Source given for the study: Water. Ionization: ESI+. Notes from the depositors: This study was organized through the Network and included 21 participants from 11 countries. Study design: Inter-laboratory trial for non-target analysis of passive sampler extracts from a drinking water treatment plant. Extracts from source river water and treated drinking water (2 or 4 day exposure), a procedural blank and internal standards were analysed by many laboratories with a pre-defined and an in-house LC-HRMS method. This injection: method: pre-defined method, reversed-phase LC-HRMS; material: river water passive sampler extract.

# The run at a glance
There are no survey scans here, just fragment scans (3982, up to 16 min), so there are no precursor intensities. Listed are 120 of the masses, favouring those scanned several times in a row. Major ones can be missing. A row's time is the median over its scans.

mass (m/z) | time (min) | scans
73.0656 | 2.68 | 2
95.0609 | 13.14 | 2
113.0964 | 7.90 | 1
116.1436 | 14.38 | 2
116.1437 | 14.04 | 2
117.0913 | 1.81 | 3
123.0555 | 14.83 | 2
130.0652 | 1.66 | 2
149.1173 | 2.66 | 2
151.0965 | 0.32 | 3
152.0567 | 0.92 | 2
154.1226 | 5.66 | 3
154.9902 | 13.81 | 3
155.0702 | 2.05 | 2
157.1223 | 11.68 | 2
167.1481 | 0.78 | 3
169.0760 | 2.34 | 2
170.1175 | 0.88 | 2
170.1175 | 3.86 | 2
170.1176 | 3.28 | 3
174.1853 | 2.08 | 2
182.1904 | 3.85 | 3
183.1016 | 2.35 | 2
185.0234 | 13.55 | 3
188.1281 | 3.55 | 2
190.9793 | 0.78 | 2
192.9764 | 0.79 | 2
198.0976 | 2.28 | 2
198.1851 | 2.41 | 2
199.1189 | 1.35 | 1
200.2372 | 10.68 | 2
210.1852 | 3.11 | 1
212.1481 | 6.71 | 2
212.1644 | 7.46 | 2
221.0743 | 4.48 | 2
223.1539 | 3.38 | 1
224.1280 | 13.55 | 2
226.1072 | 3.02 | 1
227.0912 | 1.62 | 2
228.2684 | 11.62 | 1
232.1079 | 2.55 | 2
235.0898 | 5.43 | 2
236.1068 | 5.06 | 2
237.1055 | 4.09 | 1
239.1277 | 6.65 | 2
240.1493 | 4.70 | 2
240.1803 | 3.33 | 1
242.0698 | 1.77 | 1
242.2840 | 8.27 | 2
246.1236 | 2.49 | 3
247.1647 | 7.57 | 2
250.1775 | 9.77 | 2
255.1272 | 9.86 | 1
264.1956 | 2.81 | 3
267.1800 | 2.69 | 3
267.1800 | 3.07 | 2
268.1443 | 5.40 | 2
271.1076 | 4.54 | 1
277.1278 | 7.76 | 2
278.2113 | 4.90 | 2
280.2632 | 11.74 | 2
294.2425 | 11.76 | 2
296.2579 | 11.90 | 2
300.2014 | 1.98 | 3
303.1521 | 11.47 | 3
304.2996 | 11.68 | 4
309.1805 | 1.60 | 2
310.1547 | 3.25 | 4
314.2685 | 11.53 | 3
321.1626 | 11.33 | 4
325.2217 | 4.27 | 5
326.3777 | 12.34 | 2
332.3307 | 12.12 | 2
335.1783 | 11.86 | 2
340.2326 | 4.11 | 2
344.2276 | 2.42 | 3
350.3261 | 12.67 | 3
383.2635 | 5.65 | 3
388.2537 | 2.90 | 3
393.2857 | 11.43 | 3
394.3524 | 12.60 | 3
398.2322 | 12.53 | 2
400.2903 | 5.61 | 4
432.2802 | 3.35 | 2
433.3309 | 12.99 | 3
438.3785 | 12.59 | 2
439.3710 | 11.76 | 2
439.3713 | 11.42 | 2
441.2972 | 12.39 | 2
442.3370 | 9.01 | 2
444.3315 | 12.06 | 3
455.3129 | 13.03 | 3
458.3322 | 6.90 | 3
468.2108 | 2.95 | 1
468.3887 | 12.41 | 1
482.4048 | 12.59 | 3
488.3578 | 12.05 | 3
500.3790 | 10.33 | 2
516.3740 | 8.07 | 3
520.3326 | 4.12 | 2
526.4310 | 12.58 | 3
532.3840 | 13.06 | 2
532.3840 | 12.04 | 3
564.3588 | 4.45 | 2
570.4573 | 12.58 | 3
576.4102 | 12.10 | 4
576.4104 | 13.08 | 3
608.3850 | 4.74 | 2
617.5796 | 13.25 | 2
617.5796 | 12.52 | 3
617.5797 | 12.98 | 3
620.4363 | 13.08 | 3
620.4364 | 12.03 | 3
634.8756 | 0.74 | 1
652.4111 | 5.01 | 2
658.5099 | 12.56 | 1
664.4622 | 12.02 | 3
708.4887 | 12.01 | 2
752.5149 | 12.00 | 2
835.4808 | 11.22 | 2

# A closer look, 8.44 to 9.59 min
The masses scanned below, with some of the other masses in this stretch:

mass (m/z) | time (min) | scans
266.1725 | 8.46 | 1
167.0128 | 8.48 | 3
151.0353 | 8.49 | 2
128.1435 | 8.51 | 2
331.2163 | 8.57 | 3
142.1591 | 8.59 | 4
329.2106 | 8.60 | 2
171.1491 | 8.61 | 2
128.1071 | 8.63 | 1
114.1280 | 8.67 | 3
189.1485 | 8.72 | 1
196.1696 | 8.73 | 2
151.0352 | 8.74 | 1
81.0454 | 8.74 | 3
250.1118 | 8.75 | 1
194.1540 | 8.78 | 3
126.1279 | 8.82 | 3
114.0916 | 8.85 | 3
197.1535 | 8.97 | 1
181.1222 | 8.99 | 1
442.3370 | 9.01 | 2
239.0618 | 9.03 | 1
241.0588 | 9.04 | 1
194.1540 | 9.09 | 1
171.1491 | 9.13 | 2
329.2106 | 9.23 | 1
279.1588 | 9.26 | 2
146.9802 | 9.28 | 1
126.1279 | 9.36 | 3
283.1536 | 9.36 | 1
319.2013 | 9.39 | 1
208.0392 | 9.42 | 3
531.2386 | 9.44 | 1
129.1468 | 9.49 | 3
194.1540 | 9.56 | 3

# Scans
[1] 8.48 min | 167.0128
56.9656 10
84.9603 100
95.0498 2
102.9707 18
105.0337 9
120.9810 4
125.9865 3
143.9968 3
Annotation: Reads as inorganic or metal-containing ion. Estimated probability 0.80.

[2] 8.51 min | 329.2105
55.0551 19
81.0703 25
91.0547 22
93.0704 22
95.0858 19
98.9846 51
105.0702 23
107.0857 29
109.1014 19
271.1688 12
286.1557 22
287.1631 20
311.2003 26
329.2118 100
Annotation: Precursor loses H2O to 311.2003. Low-mass fragments fit 109.1014 C8H13+, 107.0857 C8H11+, 105.0702 C8H9+, 95.0858 C7H11+, 93.0704 C7H9+, 91.0547 C7H7+, 81.0703 C6H9+.

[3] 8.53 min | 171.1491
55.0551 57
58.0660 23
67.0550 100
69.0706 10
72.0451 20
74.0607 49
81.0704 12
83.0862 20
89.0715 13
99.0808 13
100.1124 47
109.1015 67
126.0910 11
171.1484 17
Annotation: Ion C9H19N2O+, likely [M+H]+ of C9H18N2O; structure open. Estimated probability 0.82.
Annotated peaks:
171.1484 C9H19N2O+ precursor
126.0910 C7H12NO+ (loss of C2H7N)
109.1015 C8H13+ (loss of CH6N2O)
100.1124 C6H14N+ (loss of C3H5NO)
99.0808 C6H11O+ (loss of C3H8N2)
89.0715 C3H9N2O+ (loss of C6H10)
83.0862 C6H11+ (loss of C3H8N2O)
81.0704 C6H9+ (loss of C3H10N2O)
74.0607 C3H8NO+ (loss of C6H11N)
72.0451 C3H6NO+ (loss of C6H13N)
69.0706 C5H9+ (loss of C4H10N2O)
67.0550 C5H7+ (loss of C4H12N2O)
58.0660 C3H8N+ (loss of C6H11NO)
55.0551 C4H7+ (loss of C5H12N2O)

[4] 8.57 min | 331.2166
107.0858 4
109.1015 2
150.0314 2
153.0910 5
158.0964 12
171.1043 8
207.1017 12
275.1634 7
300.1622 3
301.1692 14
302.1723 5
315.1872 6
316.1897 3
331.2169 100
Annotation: Best ion formula, uncertain: C23H27N2+.

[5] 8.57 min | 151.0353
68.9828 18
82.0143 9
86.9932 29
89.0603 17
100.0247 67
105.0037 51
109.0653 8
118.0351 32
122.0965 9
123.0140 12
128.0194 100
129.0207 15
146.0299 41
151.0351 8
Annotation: Likely magnesium adduct ion: MgC5H7N2O2+. Estimated probability 0.79.

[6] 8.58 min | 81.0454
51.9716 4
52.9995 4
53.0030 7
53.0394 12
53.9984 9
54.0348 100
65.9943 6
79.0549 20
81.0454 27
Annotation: Precursor loses HCN to 54.0348.

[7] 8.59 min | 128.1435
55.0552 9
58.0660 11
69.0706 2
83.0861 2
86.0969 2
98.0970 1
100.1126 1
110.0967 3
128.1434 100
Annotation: Ion C8H18N+, likely [M+H]+ of C8H17N; structure open. Estimated probability 0.85.
Annotated peaks:
128.1434 C8H18N+ precursor
100.1126 C6H14N+ (loss of C2H4)
98.0970 C6H12N+ (loss of C2H6)
86.0969 C5H12N+ (loss of C3H6)
83.0861 C6H11+ (loss of C2H7N)
69.0706 C5H9+ (loss of C3H9N)
58.0660 C3H8N+ (loss of C5H10)
55.0552 C4H7+ (loss of C4H11N)
Ranked candidates for C8H17N [M+H]+:
N-ethylhex-2-en-1-amine, CCCC=CCNCC: 0.21
N-Ethyl-hexahydro-1H-azepine, CCN1CCCCCC1: 0.05
N-Ethylcyclohexylamine, CCNC1CCCCC1: 0.03
other: 0.71

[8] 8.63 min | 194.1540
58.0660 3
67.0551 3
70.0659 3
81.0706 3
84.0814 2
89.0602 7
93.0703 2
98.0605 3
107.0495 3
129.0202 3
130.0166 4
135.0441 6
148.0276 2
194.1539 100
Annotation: Best ion formula, uncertain: C12H20NO+. This spectrum alone may not be enough to confirm it. Estimated probability 0.83.
Annotated peaks:
194.1539 C12H20NO+ precursor
107.0495 C7H7O+ (loss of C5H13N)
98.0605 C5H8NO+ (loss of C7H12)
93.0703 C7H9+ (loss of C5H11NO)
84.0814 C5H10N+ (loss of C7H10O)
81.0706 C6H9+ (loss of C6H11NO)
70.0659 C4H8N+ (loss of C8H12O)
67.0551 C5H7+ (loss of C7H13NO)
58.0660 C3H8N+ (loss of C9H12O)
Ranked candidates for C12H19NO [M+H]+:
1-azatricyclo[7.3.1.05,13]tridecan-2-one, O=C1CCC2CCCC3CCCN1C32: 0.12
other: 0.88

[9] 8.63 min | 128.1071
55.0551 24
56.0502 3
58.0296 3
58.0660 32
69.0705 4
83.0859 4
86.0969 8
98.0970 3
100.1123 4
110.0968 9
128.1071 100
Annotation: Ion C7H14NO+, likely [M+H]+ of C7H13NO; structure open. Estimated probability 0.88.
Annotated peaks:
128.1071 C7H14NO+ precursor
110.0968 C7H12N+ (loss of H2O)
100.1123 C6H14N+ (loss of CO)
98.0970 C6H12N+ (loss of CH2O)
86.0969 C5H12N+ (loss of C2H2O)
83.0859 C6H11+ (loss of CH3NO)
69.0705 C5H9+ (loss of C2H5NO)
58.0660 C3H8N+ (loss of C4H6O)
58.0296 C2H4NO+ (loss of C5H10)
56.0502 C3H6N+ (loss of C4H8O)
55.0551 C4H7+ (loss of C3H7NO)
Ranked candidates for C7H13NO [M+H]+:
azepane-1-carbaldehyde, O=CN1CCCCCC1: 0.07
azocan-2-one, O=C1CCCCCCN1: 0.03
other: 0.90

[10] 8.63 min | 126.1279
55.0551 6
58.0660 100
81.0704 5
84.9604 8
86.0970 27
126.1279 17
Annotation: Best ion formula, uncertain: C8H16N+. Estimated probability 0.68.
Annotated peaks:
126.1279 C8H16N+ precursor
86.0970 C5H12N+ (loss of C3H4)
81.0704 C6H9+ (loss of C2H7N)
58.0660 C3H8N+ (loss of C5H8)
55.0551 C4H7+ (loss of C4H9N)

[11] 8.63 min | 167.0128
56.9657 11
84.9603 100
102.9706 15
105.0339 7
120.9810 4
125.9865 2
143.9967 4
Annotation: Reads as inorganic or metal-containing ion. Estimated probability 0.80.

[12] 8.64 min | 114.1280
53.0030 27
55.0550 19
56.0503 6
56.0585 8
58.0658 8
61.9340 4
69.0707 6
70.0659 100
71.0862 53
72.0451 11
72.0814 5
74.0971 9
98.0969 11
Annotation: Best ion formula, uncertain: C7H16N+. Estimated probability 0.67.
Annotated peaks:
98.0969 C6H12N+ (loss of CH4)
74.0971 C4H12N+ (loss of C3H4)
72.0814 C4H10N+ (loss of C3H6)
71.0862 C5H11+ (loss of C2H5N)
70.0659 C4H8N+ (loss of C3H8)
69.0707 C5H9+ (loss of C2H7N)
58.0658 C3H8N+ (loss of C4H8)
56.0503 C3H6N+ (loss of C4H10)
55.0550 C4H7+ (loss of C3H9N)

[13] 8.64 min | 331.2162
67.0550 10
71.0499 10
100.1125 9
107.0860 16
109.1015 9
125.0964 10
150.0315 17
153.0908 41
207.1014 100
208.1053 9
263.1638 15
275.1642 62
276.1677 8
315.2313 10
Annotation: Best ion formula, uncertain: C23H27N2+. This scan alone may not settle the call. Much of the strong signal is not assigned to this ion.

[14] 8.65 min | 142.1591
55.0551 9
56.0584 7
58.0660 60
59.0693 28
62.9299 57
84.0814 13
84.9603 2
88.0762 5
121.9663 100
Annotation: Ion formula C9H20N+; adduct and structure open. This scan alone may not settle the call. Much of the strong signal is not assigned to this ion.

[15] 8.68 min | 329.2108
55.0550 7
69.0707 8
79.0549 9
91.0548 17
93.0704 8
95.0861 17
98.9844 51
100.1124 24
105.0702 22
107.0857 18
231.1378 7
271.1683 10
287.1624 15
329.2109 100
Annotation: Ion C21H29O3+, likely [M+H]+ of C21H28O3; structure open. Estimated probability 0.72.
Annotated peaks:
329.2109 C21H29O3+ precursor
231.1378 C15H19O2+ (loss of C6H10O)
107.0857 C8H11+
105.0702 C8H9+
95.0861 C7H11+
93.0704 C7H9+
91.0548 C7H7+
79.0549 C6H7+
69.0707 C5H9+
55.0550 C4H7+
Ranked candidates for C21H28O3 [M+H]+:
CCCCCc1cc(O)c2c(c1)OC(C)(C)C1=C2CC(C)CC1=O: 0.11
CCCCCc1cc(O)c2c(c1)OC(C)(C)C1=C2C(=O)C(C)CC1: 0.05
other: 0.84

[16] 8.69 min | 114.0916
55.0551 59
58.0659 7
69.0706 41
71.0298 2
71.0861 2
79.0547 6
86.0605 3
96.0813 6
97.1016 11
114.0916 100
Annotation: Ion C6H12NO+, likely [M+H]+ of C6H11NO; structure open. Estimated probability 0.78.
Annotated peaks:
114.0916 C6H12NO+ precursor
96.0813 C6H10N+ (loss of H2O)
86.0605 C4H8NO+ (loss of C2H4)
79.0547 C6H7+ (loss of H2O + NH3)
69.0706 C5H9+ (loss of CH3NO)
58.0659 C3H8N+ (loss of C3H4O)
55.0551 C4H7+ (loss of C2H5NO)
Ranked candidates for C6H11NO [M+H]+:
Caprolactam, OC1=NCCCCC1: 0.10
other: 0.90

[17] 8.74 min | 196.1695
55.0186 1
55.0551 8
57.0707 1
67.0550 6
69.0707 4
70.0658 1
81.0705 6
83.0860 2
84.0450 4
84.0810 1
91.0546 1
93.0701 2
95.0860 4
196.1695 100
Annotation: Ion C12H22NO+, likely [M+H]+ of C12H21NO; structure open. Estimated probability 0.75.
Annotated peaks:
196.1695 C12H22NO+ precursor
95.0860 C7H11+ (loss of C5H11NO)
93.0701 C7H9+ (loss of C5H13NO)
91.0546 C7H7+
84.0810 C5H10N+ (loss of C7H12O)
84.0450 C4H6NO+ (loss of C8H16)
83.0860 C6H11+ (loss of C6H11NO)
81.0705 C6H9+ (loss of C6H13NO)
70.0658 C4H8N+ (loss of C8H14O)
69.0707 C5H9+ (loss of C7H13NO)
67.0550 C5H7+ (loss of C7H15NO)
57.0707 C4H9+ (loss of C8H13NO)
55.0551 C4H7+ (loss of C8H15NO)
55.0186 C3H3O+ (loss of C9H19N)
Ranked candidates for C12H21NO [M+H]+:
5-[(E)-oct-1-enyl]pyrrolidin-2-one, CCCCCCC=CC1CCC(=O)N1: 0.17
other: 0.83

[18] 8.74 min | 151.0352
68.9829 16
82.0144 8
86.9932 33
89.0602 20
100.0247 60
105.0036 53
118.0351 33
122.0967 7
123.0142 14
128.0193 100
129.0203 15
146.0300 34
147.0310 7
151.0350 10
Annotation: Likely magnesium adduct ion: MgC5H7N2O2+. Estimated probability 0.79.

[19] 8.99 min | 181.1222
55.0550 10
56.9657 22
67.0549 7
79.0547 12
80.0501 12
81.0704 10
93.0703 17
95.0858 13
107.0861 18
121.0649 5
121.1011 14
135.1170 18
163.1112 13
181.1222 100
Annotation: Ion formula C11H17O2+; adduct and structure open. Estimated probability 1.00.
Annotated peaks:
181.1222 C11H17O2+ precursor
163.1112 C11H15O+ (loss of H2O)
135.1170 C10H15+ (loss of CH2O2)
121.1011 C9H13+ (loss of C2H4O2)
121.0649 C8H9O+ (loss of C3H8O)
107.0861 C8H11+ (loss of C3H6O2)
95.0858 C7H11+ (loss of C4H6O2)
93.0703 C7H9+ (loss of C4H8O2)
81.0704 C6H9+ (loss of C5H8O2)
79.0547 C6H7+ (loss of C5H10O2)
67.0549 C5H7+ (loss of C6H10O2)
55.0550 C4H7+ (loss of C7H10O2)

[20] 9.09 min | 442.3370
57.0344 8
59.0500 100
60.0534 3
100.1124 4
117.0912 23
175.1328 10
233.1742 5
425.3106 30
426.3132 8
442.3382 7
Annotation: [M+NH4]+ of C21H44O8, probably PPG (7), CC(O)COC(C)COC(C)COC(C)COC(C)COC(C)COC(C)CO. Estimated probability 0.84.
Annotated peaks:
442.3382 C21H48NO8+ precursor
425.3106 C21H45O8+ (loss of NH3)
175.1328 C9H19O3+
117.0912 C6H13O2+
59.0500 C3H7O+
57.0344 C3H5O+
Ranked candidates for C21H44O8 [M+NH4]+:
PPG (7), CC(O)COC(C)COC(C)COC(C)COC(C)COC(C)COC(C)CO: 0.84
CC(O)COCC(C)OCC(C)OCC(C)OCC(C)OCC(C)OCC(C)O: 0.03
other: 0.13

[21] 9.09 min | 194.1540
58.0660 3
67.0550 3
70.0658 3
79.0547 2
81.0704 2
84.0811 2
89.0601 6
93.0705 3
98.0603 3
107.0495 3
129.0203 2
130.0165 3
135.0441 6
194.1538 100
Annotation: Best ion formula, uncertain: C12H20NO+. This spectrum alone may not be enough to confirm it. Estimated probability 0.83.
Annotated peaks:
194.1538 C12H20NO+ precursor
107.0495 C7H7O+ (loss of C5H13N)
98.0603 C5H8NO+ (loss of C7H12)
93.0705 C7H9+ (loss of C5H11NO)
84.0811 C5H10N+ (loss of C7H10O)
81.0704 C6H9+ (loss of C6H11NO)
79.0547 C6H7+ (loss of C6H13NO)
70.0658 C4H8N+ (loss of C8H12O)
67.0550 C5H7+ (loss of C7H13NO)
58.0660 C3H8N+ (loss of C9H12O)
Ranked candidates for C12H19NO [M+H]+:
1-azatricyclo[7.3.1.05,13]tridecan-2-one, O=C1CCC2CCCC3CCCN1C32: 0.12
other: 0.88

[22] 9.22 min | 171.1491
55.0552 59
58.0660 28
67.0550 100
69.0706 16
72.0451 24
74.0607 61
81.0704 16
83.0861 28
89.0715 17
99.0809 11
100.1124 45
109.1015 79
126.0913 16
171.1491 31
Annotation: Ion C9H19N2O+, likely [M+H]+ of C9H18N2O; structure open. Estimated probability 0.83.
Annotated peaks:
171.1491 C9H19N2O+ precursor
126.0913 C7H12NO+ (loss of C2H7N)
109.1015 C8H13+ (loss of CH6N2O)
100.1124 C6H14N+ (loss of C3H5NO)
99.0809 C6H11O+ (loss of C3H8N2)
89.0715 C3H9N2O+ (loss of C6H10)
83.0861 C6H11+ (loss of C3H8N2O)
81.0704 C6H9+ (loss of C3H10N2O)
74.0607 C3H8NO+ (loss of C6H11N)
72.0451 C3H6NO+ (loss of C6H13N)
69.0706 C5H9+ (loss of C4H10N2O)
67.0550 C5H7+ (loss of C4H12N2O)
58.0660 C3H8N+ (loss of C6H11NO)
55.0552 C4H7+ (loss of C5H12N2O)

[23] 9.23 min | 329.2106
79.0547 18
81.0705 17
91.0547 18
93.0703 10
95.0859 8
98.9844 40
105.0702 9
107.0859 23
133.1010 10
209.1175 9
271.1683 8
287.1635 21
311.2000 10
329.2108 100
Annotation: Ion C21H29O3+, likely [M+H]+ of C21H28O3; structure open. Estimated probability 0.74. Class: Benzopyrans.
Annotated peaks:
329.2108 C21H29O3+ precursor
209.1175 C12H17O3+ (loss of C9H12)
133.1010 C10H13+ (loss of C11H16O3)
107.0859 C8H11+
105.0702 C8H9+
95.0859 C7H11+
93.0703 C7H9+
91.0547 C7H7+
81.0705 C6H9+
79.0547 C6H7+
Ranked candidates for C21H28O3 [M+H]+:
CCCCCc1cc(O)c2c(c1)OC(C)(C)C1=C2CC(C)CC1=O: 0.11
CCCCCc1cc(O)c2c(c1)OC(C)(C)C1=C2C(=O)C(C)CC1: 0.05
other: 0.84

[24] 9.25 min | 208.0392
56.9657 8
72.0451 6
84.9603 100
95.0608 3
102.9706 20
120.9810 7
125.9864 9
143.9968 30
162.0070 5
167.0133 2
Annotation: Reads as inorganic or metal-containing ion. Estimated probability 0.80.

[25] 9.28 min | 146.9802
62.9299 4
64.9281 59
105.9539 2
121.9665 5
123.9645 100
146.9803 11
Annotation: Reads as inorganic or metal-containing ion. Estimated probability 0.80.

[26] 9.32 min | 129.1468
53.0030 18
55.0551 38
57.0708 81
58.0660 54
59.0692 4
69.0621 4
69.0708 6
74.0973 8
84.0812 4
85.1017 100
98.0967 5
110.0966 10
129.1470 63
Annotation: Best ion formula, uncertain: C8H18N+. The selected precursor is its M+1 isotope peak. Estimated probability 0.72.

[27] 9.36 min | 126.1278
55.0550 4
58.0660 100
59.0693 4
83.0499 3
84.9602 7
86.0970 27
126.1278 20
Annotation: Best ion formula, uncertain: C8H16N+. Estimated probability 0.68.
Annotated peaks:
126.1278 C8H16N+ precursor
86.0970 C5H12N+ (loss of C3H4)
58.0660 C3H8N+ (loss of C5H8)

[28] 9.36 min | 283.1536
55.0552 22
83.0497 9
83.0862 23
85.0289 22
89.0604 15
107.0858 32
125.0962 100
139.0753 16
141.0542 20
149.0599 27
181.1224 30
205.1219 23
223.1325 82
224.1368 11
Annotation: Ion C15H23O5+, likely [M+H]+ of C15H22O5; structure open. Estimated probability 0.87.
Annotated peaks:
223.1325 C13H19O3+ (loss of C2H4O2)
205.1219 C13H17O2+ (loss of C2H6O3)
181.1224 C11H17O2+ (loss of C4H6O3)
149.0599 C9H9O2+ (loss of C6H14O3)
141.0542 C7H9O3+ (loss of C8H14O2)
139.0753 C8H11O2+ (loss of C7H12O3)
125.0962 C8H13O+ (loss of C7H10O4)
107.0858 C8H11+ (loss of C7H12O5)
89.0604 C4H9O2+ (loss of C11H14O3)
85.0289 C4H5O2+ (loss of C11H18O3)
83.0862 C6H11+
83.0497 C5H7O+
55.0552 C4H7+

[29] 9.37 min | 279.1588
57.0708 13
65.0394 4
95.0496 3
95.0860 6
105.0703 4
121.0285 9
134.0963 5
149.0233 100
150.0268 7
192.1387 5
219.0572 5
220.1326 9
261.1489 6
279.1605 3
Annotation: [M+H]+ of C16H22O4; a weak lead is Dibutyl phthalate, CCCCOC(=O)c1ccccc1C(=O)OCCCC or something close to it. Estimated probability 0.65. Class: Benzene and substituted derivatives.
Annotated peaks:
279.1605 C16H23O4+ precursor
261.1489 C16H21O3+ (loss of H2O)
149.0233 C8H5O3+ (loss of C8H18O)
121.0285 C7H5O2+ (loss of C9H18O2)
105.0703 C8H9+ (loss of C8H14O4)
95.0860 C7H11+ (loss of C9H12O4)
65.0394 C5H5+
57.0708 C4H9+

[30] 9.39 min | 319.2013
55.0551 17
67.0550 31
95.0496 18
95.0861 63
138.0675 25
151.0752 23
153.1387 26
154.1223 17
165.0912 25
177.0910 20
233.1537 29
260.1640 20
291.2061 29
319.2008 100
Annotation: [M+H]+ of C18H26N2O3; a weak lead is COc1ccc(C(C#N)(CCCN(C)C=O)C(C)C)cc1OC or something close to it. Estimated probability 0.50. Class: Benzene and substituted derivatives.
Annotated peaks:
319.2008 C18H27N2O3+ precursor
233.1537 C15H21O2+ (loss of C3H6N2O)
177.0910 C11H13O2+ (loss of C7H14N2O)
165.0912 C10H13O2+ (loss of C8H14N2O)
154.1223 C9H16NO+ (loss of C9H11NO2)
153.1387 C9H17N2+ (loss of C9H10O3)
151.0752 C9H11O2+ (loss of C9H16N2O)
138.0675 C8H10O2+•
95.0861 C7H11+
95.0496 C6H7O+
67.0550 C5H7+
55.0551 C4H7+
Ranked candidates for C18H26N2O3 [M+H]+:
COc1ccc(C(C#N)(CCCN(C)C=O)C(C)C)cc1OC: 0.41
other: 0.59

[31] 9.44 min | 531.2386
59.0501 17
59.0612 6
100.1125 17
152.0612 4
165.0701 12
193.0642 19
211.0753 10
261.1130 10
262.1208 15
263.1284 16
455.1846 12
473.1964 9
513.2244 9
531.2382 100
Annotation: Ion C33H31N4O3+, likely [M+H]+ of C33H30N4O3; structure open. Estimated probability 0.77. Class: Benzimidazoles.
Annotated peaks:
531.2382 C33H31N4O3+ precursor
211.0753 C14H11O2+
193.0642 C12H7N3+•
165.0701 C13H9+
100.1125 C6H14N+
59.0612 C2H7N2+
59.0501 C3H7O+

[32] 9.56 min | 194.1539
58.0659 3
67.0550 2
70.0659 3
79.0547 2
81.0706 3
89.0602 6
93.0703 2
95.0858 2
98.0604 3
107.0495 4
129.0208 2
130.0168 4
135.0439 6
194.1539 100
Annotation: Best ion formula, uncertain: C12H20NO+. This spectrum alone may not be enough to confirm it. Estimated probability 0.83.
Annotated peaks:
194.1539 C12H20NO+ precursor
107.0495 C7H7O+ (loss of C5H13N)
98.0604 C5H8NO+ (loss of C7H12)
95.0858 C7H11+ (loss of C5H9NO)
93.0703 C7H9+ (loss of C5H11NO)
81.0706 C6H9+ (loss of C6H11NO)
79.0547 C6H7+ (loss of C6H13NO)
70.0659 C4H8N+ (loss of C8H12O)
67.0550 C5H7+ (loss of C7H13NO)
58.0659 C3H8N+ (loss of C9H12O)
Ranked candidates for C12H19NO [M+H]+:
1-azatricyclo[7.3.1.05,13]tridecan-2-one, O=C1CCC2CCCC3CCCN1C32: 0.12
other: 0.88

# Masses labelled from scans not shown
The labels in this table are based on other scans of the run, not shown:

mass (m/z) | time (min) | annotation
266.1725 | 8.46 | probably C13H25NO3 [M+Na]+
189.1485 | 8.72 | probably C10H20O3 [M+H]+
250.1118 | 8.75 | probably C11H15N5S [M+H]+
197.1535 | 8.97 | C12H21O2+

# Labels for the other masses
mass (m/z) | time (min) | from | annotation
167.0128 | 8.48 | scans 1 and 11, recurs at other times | probably an inorganic or metal-containing ion (perhaps background, or a peak's tail)
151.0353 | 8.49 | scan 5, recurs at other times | probably a magnesium adduct ion (perhaps background, or a peak's tail)
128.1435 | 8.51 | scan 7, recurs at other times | probably C8H17N [M+H]+ (perhaps background, or a peak's tail)
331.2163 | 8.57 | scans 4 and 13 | tentatively C23H27N2+
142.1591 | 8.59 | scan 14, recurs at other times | probably C9H20N+ (the spectrum may be mixed) (perhaps background, or a peak's tail)
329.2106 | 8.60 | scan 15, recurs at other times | probably C21H28O3 [M+H]+ (perhaps background, or a peak's tail)
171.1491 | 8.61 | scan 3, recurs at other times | probably C9H18N2O [M+H]+ (perhaps background, or a peak's tail)
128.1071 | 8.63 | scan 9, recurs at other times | probably C7H13NO [M+H]+ (perhaps background, or a peak's tail)
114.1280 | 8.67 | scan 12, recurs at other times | tentatively C7H16N+ (perhaps background, or a peak's tail)
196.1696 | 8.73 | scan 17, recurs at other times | probably C12H21NO [M+H]+ (perhaps background, or a peak's tail)
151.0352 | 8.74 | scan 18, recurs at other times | probably a magnesium adduct ion (perhaps background, or a peak's tail)
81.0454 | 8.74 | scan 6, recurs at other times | no label (perhaps background, or a peak's tail)
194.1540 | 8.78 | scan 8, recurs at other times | tentatively C12H20NO+ (perhaps background, or a peak's tail)
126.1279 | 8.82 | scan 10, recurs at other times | tentatively C8H16N+ (perhaps background, or a peak's tail)
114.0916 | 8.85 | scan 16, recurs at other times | probably C6H11NO [M+H]+ (perhaps background, or a peak's tail)
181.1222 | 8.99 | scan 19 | C11H17O2+
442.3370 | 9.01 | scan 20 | likely PPG (7), C21H44O8 [M+NH4]+, usually a lab contaminant
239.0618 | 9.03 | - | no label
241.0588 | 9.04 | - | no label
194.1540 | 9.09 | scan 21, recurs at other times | tentatively C12H20NO+ (perhaps background, or a peak's tail)
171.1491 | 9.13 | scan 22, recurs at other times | probably C9H18N2O [M+H]+ (perhaps background, or a peak's tail)
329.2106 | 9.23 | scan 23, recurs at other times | probably C21H28O3 [M+H]+ (perhaps background, or a peak's tail)
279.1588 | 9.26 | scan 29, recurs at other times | tentatively Dibutyl phthalate or an isomer, C16H22O4 [M+H]+, usually a lab contaminant (perhaps background, or a peak's tail)
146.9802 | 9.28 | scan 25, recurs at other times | probably an inorganic or metal-containing ion (perhaps background, or a peak's tail)
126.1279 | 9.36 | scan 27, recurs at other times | tentatively C8H16N+ (perhaps background, or a peak's tail)
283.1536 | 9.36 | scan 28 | probably C15H22O5 [M+H]+
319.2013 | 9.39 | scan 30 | tentatively COc1ccc(C(C#N)(CCCN(C)C=O)C(C)C)cc1OC or an isomer, C18H26N2O3 [M+H]+
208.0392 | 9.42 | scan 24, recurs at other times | probably an inorganic or metal-containing ion (perhaps background, or a peak's tail)
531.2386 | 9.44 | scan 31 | probably C33H30N4O3 [M+H]+
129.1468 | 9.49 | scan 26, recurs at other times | perhaps an isotope peak of C8H18N+ (perhaps background, or a peak's tail)
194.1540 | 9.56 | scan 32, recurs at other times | tentatively C12H20NO+ (perhaps background, or a peak's tail)